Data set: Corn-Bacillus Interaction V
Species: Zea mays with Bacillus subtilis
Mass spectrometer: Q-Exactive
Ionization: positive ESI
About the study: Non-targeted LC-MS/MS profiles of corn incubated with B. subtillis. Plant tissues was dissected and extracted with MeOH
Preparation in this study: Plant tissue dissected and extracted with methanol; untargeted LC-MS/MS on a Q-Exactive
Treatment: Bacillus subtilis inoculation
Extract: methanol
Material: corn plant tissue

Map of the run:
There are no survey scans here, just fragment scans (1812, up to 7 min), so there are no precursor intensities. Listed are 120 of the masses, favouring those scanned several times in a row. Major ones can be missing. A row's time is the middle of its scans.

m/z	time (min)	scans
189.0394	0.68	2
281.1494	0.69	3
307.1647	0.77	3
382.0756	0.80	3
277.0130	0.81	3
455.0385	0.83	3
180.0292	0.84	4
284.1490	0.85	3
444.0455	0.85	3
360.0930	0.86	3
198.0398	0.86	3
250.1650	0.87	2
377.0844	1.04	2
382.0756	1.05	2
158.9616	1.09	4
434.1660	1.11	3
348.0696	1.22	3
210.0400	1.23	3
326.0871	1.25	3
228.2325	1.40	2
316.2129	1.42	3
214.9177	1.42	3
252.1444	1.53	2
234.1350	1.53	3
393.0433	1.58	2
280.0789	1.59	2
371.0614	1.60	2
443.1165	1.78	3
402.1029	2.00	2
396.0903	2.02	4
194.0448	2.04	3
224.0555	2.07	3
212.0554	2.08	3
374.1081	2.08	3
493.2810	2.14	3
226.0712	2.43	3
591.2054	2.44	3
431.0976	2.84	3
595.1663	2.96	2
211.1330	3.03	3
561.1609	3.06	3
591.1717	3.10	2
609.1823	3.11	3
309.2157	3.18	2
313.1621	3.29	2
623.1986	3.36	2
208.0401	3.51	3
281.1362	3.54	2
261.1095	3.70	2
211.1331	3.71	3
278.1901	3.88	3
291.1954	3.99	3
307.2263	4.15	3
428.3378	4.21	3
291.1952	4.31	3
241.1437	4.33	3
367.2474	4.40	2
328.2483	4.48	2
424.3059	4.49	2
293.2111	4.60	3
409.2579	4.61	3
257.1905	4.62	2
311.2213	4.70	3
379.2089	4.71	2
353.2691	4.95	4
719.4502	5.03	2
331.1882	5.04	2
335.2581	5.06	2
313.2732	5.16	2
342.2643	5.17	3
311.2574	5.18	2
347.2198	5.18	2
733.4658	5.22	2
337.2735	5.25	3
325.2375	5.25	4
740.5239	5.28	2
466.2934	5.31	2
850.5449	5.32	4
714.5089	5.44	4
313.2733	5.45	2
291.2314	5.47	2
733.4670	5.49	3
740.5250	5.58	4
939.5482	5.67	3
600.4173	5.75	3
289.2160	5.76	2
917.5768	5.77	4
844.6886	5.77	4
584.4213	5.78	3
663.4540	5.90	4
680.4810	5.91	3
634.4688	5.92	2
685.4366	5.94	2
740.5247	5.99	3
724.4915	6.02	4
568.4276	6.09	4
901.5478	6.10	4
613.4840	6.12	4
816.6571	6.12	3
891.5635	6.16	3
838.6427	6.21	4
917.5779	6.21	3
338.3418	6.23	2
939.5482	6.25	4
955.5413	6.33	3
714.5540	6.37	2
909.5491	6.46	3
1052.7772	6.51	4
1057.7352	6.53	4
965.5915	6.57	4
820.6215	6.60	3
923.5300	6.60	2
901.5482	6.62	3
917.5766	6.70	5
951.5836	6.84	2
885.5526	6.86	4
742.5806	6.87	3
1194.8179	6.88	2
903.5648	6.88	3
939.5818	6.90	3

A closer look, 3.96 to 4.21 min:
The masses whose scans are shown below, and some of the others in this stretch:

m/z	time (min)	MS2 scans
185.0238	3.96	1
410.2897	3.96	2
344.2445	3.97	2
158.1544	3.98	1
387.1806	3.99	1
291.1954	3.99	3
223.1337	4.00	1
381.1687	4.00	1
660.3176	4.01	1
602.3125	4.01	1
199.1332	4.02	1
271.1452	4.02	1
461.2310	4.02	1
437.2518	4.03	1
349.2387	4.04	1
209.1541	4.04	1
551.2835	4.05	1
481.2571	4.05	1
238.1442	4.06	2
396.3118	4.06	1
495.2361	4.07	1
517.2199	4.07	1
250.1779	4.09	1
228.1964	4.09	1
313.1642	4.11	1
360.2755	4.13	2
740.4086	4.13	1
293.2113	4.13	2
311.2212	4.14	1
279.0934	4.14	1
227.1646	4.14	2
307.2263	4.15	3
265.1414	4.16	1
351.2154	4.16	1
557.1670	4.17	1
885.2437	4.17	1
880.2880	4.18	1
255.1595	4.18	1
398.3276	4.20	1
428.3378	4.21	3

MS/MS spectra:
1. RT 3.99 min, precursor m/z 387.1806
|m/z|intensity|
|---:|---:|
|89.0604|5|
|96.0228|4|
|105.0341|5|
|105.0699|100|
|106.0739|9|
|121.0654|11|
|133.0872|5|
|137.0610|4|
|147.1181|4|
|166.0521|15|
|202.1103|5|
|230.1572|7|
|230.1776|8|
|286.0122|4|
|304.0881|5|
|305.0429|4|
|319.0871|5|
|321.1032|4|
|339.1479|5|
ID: Fragments with one fitting formula: 121.0654 C8H9O+, 105.0699 C8H9+.

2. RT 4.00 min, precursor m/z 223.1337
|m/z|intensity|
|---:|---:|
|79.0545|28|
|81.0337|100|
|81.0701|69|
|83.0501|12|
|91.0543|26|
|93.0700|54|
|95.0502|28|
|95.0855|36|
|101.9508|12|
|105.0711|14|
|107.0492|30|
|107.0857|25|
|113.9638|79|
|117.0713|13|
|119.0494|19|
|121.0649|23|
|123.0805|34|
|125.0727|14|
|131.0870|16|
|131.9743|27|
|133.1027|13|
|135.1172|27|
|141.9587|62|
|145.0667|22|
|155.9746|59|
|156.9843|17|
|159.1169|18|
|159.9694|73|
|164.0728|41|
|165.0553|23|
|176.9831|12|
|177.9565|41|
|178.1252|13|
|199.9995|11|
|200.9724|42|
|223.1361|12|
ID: The ion is C13H19O3+. Possibly formed in the source.

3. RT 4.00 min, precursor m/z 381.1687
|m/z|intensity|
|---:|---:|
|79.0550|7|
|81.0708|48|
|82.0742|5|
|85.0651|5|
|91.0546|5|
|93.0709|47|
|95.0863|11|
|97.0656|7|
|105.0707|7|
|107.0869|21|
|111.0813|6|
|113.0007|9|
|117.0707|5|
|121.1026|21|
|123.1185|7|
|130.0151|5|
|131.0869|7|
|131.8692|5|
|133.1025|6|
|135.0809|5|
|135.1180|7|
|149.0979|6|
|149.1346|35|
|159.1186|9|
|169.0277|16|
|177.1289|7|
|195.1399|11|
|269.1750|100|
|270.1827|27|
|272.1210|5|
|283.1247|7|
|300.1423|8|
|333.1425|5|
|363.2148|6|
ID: Fragments with one fitting formula: 135.0809 C9H11O+, 117.0707 C9H9+, 111.0813 C7H11O+, 105.0707 C8H9+, 95.0863 C7H11+, 85.0651 C5H9O+, 79.0550 C6H7+.

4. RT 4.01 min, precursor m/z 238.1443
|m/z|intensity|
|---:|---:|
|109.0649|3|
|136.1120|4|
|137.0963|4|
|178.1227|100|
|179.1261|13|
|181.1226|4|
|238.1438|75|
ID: C13H20NO3+; most likely C13H19NO3 as [M+H]+. No structure assigned. Confidence 0.77.
Peak formulas, by exact mass:
238.1438 precursor
178.1227 C11H16NO+ loss of C2H4O2
136.1120 C9H14N+

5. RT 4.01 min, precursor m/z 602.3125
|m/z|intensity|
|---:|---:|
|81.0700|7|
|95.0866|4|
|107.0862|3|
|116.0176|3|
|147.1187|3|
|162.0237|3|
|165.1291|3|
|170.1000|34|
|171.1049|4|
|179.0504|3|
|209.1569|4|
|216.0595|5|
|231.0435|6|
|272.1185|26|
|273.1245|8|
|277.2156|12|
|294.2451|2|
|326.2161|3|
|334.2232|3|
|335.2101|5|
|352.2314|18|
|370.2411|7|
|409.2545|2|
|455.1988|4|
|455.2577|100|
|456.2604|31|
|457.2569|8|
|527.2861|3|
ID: Tentative composition C28H48N3O9S+. This ion alone may not settle the call. Confidence 0.52.
Peak formulas, by exact mass:
455.2577 C23H39N2O5S+
370.2411 C20H36NO3S+
352.2314 C20H34NO2S+
277.2156 C18H29O2+
272.1185 C18H14N3+
216.0595 C11H10N3S+
170.1000 C9H16NS+
95.0866 C7H11+
81.0700 C6H9+

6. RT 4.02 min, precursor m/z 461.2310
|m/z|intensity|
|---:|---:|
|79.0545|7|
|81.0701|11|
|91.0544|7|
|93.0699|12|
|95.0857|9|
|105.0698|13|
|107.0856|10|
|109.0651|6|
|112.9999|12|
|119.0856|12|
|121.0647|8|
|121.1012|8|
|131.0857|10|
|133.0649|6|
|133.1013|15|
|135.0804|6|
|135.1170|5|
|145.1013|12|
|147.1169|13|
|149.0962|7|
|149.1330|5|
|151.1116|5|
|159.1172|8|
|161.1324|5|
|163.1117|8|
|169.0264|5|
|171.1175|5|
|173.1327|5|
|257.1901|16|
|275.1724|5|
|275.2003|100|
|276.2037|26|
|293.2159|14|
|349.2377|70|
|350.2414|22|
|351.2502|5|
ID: Fragments with one fitting formula: 163.1117 C11H15O+, 161.1324 C12H17+, 159.1172 C12H15+, 149.0962 C10H13O+, 147.1169 C11H15+, 145.1013 C11H13+, 135.1170 C10H15+, 135.0804 C9H11O+, 133.1013 C10H13+, 131.0857 C10H11+, 121.1012 C9H13+, 121.0647 C8H9O+, 119.0856 C9H11+, 109.0651 C7H9O+, 107.0856 C8H11+, 105.0698 C8H9+, 95.0857 C7H11+, 93.0699 C7H9+, 91.0544 C7H7+, 81.0701 C6H9+, 79.0545 C6H7+.

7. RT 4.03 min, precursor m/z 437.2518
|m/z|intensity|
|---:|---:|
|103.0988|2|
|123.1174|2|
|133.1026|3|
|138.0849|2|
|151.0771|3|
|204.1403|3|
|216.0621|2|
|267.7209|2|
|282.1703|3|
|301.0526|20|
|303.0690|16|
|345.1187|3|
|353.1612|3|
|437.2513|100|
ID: Tentative composition C22H38NaO7+. This ion alone may not settle the call.

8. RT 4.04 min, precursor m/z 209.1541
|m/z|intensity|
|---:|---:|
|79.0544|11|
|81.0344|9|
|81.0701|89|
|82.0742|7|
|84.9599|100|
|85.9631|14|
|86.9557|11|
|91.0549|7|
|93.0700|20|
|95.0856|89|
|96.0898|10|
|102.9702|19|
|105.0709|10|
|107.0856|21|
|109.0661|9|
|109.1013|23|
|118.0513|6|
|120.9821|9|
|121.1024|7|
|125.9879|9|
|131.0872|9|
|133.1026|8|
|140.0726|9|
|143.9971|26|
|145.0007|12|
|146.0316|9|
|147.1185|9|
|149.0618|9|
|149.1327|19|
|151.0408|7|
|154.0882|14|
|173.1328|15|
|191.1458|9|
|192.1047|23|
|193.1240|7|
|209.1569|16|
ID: The ion is C13H21O2+. Confidence 0.93.
Peak formulas, by exact mass:
173.1328 C13H17+ loss of 2 H2O
149.1327 C11H17+ loss of C2H4O2
109.1013 C8H13+
107.0856 C8H11+
105.0709 C8H9+
95.0856 C7H11+
93.0700 C7H9+
91.0549 C7H7+
81.0701 C6H9+
81.0344 C5H5O+
79.0544 C6H7+

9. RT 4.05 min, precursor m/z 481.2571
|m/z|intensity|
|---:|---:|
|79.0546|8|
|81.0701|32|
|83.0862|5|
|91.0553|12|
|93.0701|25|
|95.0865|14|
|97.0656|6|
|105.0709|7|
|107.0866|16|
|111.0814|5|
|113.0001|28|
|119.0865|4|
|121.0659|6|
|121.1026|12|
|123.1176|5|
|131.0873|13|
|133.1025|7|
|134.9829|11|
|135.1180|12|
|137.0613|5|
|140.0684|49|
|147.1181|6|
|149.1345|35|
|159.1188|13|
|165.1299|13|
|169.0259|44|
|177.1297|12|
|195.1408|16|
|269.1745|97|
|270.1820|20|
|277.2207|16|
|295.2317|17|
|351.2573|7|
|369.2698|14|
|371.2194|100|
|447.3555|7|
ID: Fragments with one fitting formula: 97.0656 C6H9O+, 93.0701 C7H9+, 81.0701 C6H9+, 79.0546 C6H7+.

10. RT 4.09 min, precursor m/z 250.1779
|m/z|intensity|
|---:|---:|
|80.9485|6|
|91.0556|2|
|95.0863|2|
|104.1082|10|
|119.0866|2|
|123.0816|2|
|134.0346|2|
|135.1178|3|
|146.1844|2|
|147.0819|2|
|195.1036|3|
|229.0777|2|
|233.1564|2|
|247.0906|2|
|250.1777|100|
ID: The ion is C13H25NNaO2+. This ion alone may not settle the call.

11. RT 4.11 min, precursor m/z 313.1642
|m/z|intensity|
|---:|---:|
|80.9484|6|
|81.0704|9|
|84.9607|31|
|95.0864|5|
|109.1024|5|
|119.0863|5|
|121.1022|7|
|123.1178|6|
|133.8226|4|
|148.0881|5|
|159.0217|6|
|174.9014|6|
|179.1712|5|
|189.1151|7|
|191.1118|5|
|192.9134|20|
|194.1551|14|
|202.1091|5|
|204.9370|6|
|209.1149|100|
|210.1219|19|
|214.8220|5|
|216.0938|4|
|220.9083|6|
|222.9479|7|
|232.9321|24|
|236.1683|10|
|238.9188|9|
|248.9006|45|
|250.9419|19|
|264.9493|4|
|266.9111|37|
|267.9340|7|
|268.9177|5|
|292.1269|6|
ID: Fragments with one fitting formula: 119.0863 C9H11+, 81.0704 C6H9+.

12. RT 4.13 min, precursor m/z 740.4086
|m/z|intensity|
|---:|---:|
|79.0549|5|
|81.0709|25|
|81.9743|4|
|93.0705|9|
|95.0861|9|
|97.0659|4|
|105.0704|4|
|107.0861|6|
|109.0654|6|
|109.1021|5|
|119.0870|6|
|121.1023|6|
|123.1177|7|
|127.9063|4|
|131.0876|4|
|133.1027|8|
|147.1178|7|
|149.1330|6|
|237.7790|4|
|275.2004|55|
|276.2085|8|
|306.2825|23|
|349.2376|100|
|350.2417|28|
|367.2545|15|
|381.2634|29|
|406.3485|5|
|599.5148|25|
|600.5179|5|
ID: C34H62NO16+; most likely C34H58O16 as [M+NH4]+. No structure assigned. Confidence 0.74.
Peak formulas, by exact mass:
406.3485 C29H44N+
381.2634 C22H37O5+
349.2376 C21H33O4+
275.2004 C18H27O2+
149.1330 C11H17+
147.1178 C11H15+
123.1177 C9H15+
109.1021 C8H13+
109.0654 C7H9O+
107.0861 C8H11+
105.0704 C8H9+
95.0861 C7H11+
93.0705 C7H9+
81.0709 C6H9+
79.0549 C6H7+

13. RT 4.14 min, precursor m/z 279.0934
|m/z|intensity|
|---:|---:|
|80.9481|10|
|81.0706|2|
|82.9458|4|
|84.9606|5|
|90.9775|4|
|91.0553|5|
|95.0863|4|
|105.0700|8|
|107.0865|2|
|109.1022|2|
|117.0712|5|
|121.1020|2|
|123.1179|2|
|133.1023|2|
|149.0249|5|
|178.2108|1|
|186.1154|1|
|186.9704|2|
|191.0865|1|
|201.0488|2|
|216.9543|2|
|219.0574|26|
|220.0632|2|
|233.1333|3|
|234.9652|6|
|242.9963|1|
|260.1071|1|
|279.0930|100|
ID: Tentative composition C18H16OP+.

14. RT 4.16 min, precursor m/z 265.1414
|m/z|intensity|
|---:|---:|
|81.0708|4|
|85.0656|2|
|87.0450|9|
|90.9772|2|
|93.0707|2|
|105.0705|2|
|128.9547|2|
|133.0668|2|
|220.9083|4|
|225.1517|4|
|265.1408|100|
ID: Fragments with one fitting formula: 93.0707 C7H9+, 85.0656 C5H9O+.

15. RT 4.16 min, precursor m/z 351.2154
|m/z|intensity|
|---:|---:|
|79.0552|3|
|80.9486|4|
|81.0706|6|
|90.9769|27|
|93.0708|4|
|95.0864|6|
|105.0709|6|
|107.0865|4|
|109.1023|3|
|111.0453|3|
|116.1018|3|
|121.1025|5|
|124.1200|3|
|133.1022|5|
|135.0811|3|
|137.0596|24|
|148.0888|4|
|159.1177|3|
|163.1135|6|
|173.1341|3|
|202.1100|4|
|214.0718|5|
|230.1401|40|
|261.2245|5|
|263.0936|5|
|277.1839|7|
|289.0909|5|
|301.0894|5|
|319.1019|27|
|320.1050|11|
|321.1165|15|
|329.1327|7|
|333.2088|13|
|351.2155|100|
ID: The ion is C20H31O5+. This scan alone may not settle the call.

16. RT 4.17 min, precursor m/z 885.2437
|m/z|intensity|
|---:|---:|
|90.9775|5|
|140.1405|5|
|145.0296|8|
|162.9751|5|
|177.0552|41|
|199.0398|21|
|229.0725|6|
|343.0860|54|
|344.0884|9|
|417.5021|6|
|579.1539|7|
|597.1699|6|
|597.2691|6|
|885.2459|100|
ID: [M+Na]+ of C40H46O21; a weak lead is COc1cc(C=CC(=O)OCC2OC(COC(C)=O)(OC3OC(COC(C)=O)C(O)C(OC(C)=O)C3OC(C)=O)C(OC(=O)C=Cc3ccc(O)c(OC)c3)C2O)ccc1O or something close to it. Confidence 0.53. Likely class: Carboxylic acids and derivatives.
Peak formulas, by exact mass:
885.2459 precursor
199.0398 C12H7O3+
177.0552 C10H9O3+

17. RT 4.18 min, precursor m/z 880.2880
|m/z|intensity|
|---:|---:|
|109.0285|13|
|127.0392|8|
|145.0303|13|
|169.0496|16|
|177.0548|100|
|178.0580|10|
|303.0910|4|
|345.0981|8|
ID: Comes out with scan 16, and together they fit one molecule, C40H46O21, as [M+Na]+ there and [M+NH4]+ here. [M+NH4]+ of C40H46O21; a weak lead is COc1cc(C=CC(=O)OCC2OC(COC(C)=O)(OC3OC(COC(C)=O)C(O)C(OC(C)=O)C3OC(C)=O)C(OC(=O)C=Cc3ccc(O)c(OC)c3)C2O)ccc1O or something close to it. Confidence 0.53. Likely class: Carboxylic acids and derivatives.
Peak formulas, by exact mass:
345.0981 C18H17O7+
303.0910 C9H19O11+
177.0548 C10H9O3+
169.0496 C8H9O4+
127.0392 C6H7O3+
109.0285 C6H5O2+

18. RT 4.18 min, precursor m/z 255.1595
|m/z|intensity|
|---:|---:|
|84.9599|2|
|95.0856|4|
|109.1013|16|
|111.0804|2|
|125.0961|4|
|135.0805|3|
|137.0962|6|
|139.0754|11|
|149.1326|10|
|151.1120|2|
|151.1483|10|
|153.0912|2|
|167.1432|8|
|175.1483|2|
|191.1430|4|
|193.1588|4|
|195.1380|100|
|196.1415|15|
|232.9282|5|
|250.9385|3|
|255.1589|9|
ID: C14H23O4+; most likely C14H22O4 as [M+H]+. No structure assigned. Confidence 0.90.
Peak formulas, by exact mass:
255.1589 precursor
195.1380 C12H19O2+ loss of C2H4O2
191.1430 C13H19O+ loss of CH2O2 + H2O
167.1432 C11H19O+ loss of C3H4O3
151.1483 C11H19+
149.1326 C11H17+
139.0754 C8H11O2+
137.0962 C9H13O+
125.0961 C8H13O+
109.1013 C8H13+
95.0856 C7H11+

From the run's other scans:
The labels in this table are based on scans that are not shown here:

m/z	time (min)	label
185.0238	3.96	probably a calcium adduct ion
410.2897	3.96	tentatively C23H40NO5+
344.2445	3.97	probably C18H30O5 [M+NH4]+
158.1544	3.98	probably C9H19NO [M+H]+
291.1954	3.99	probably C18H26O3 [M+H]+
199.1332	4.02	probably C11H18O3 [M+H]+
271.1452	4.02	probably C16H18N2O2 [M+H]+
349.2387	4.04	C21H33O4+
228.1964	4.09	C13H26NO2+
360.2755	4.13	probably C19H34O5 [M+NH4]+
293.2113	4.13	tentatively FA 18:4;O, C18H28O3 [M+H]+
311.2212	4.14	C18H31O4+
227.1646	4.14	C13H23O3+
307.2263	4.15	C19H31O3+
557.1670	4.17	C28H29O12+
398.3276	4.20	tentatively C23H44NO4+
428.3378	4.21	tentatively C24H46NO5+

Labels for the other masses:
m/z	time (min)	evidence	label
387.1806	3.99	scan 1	unknown
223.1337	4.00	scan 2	probably C13H19O3+
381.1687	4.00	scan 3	unknown
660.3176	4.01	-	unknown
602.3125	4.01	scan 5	tentatively C28H48N3O9S+
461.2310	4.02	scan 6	unknown
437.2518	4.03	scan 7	tentatively C22H38NaO7+
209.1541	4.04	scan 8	C13H21O2+
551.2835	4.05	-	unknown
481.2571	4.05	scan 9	unknown
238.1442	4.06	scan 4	probably C13H19NO3 [M+H]+
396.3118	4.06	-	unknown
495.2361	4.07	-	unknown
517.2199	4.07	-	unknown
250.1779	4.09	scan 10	probably C13H25NNaO2+
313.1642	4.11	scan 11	unknown
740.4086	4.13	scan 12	probably C34H58O16 [M+NH4]+
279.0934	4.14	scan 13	tentatively C18H16OP+
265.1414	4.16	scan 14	unknown
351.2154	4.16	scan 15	probably C20H31O5+
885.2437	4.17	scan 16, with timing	probably [M+Na]+ of the molecule that gives 880.2880 (C40H46O21)
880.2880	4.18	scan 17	tentatively COc1cc(C=CC(=O)OCC2OC(COC(C)=O)(OC3OC(COC(C)=O)C(O)C(OC(C)=O)C3OC(C)=O)C(OC(=O)C=Cc3ccc(O)c(OC)c3)C2O)ccc1O or an isomer, C40H46O21 [M+NH4]+
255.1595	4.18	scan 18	probably C14H22O4 [M+H]+

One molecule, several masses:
- At 4.18 min, 2 masses probably come from one molecule, tentatively COc1cc(C=CC(=O)OCC2OC(COC(C)=O)(OC3OC(COC(C)=O)C(O)C(OC(C)=O)C3OC(C)=O)C(OC(=O)C=Cc3ccc(O)c(OC)c3)C2O)ccc1O or an isomer (C40H46O21): 880.2880 [M+NH4]+ and 885.2437 [M+Na]+.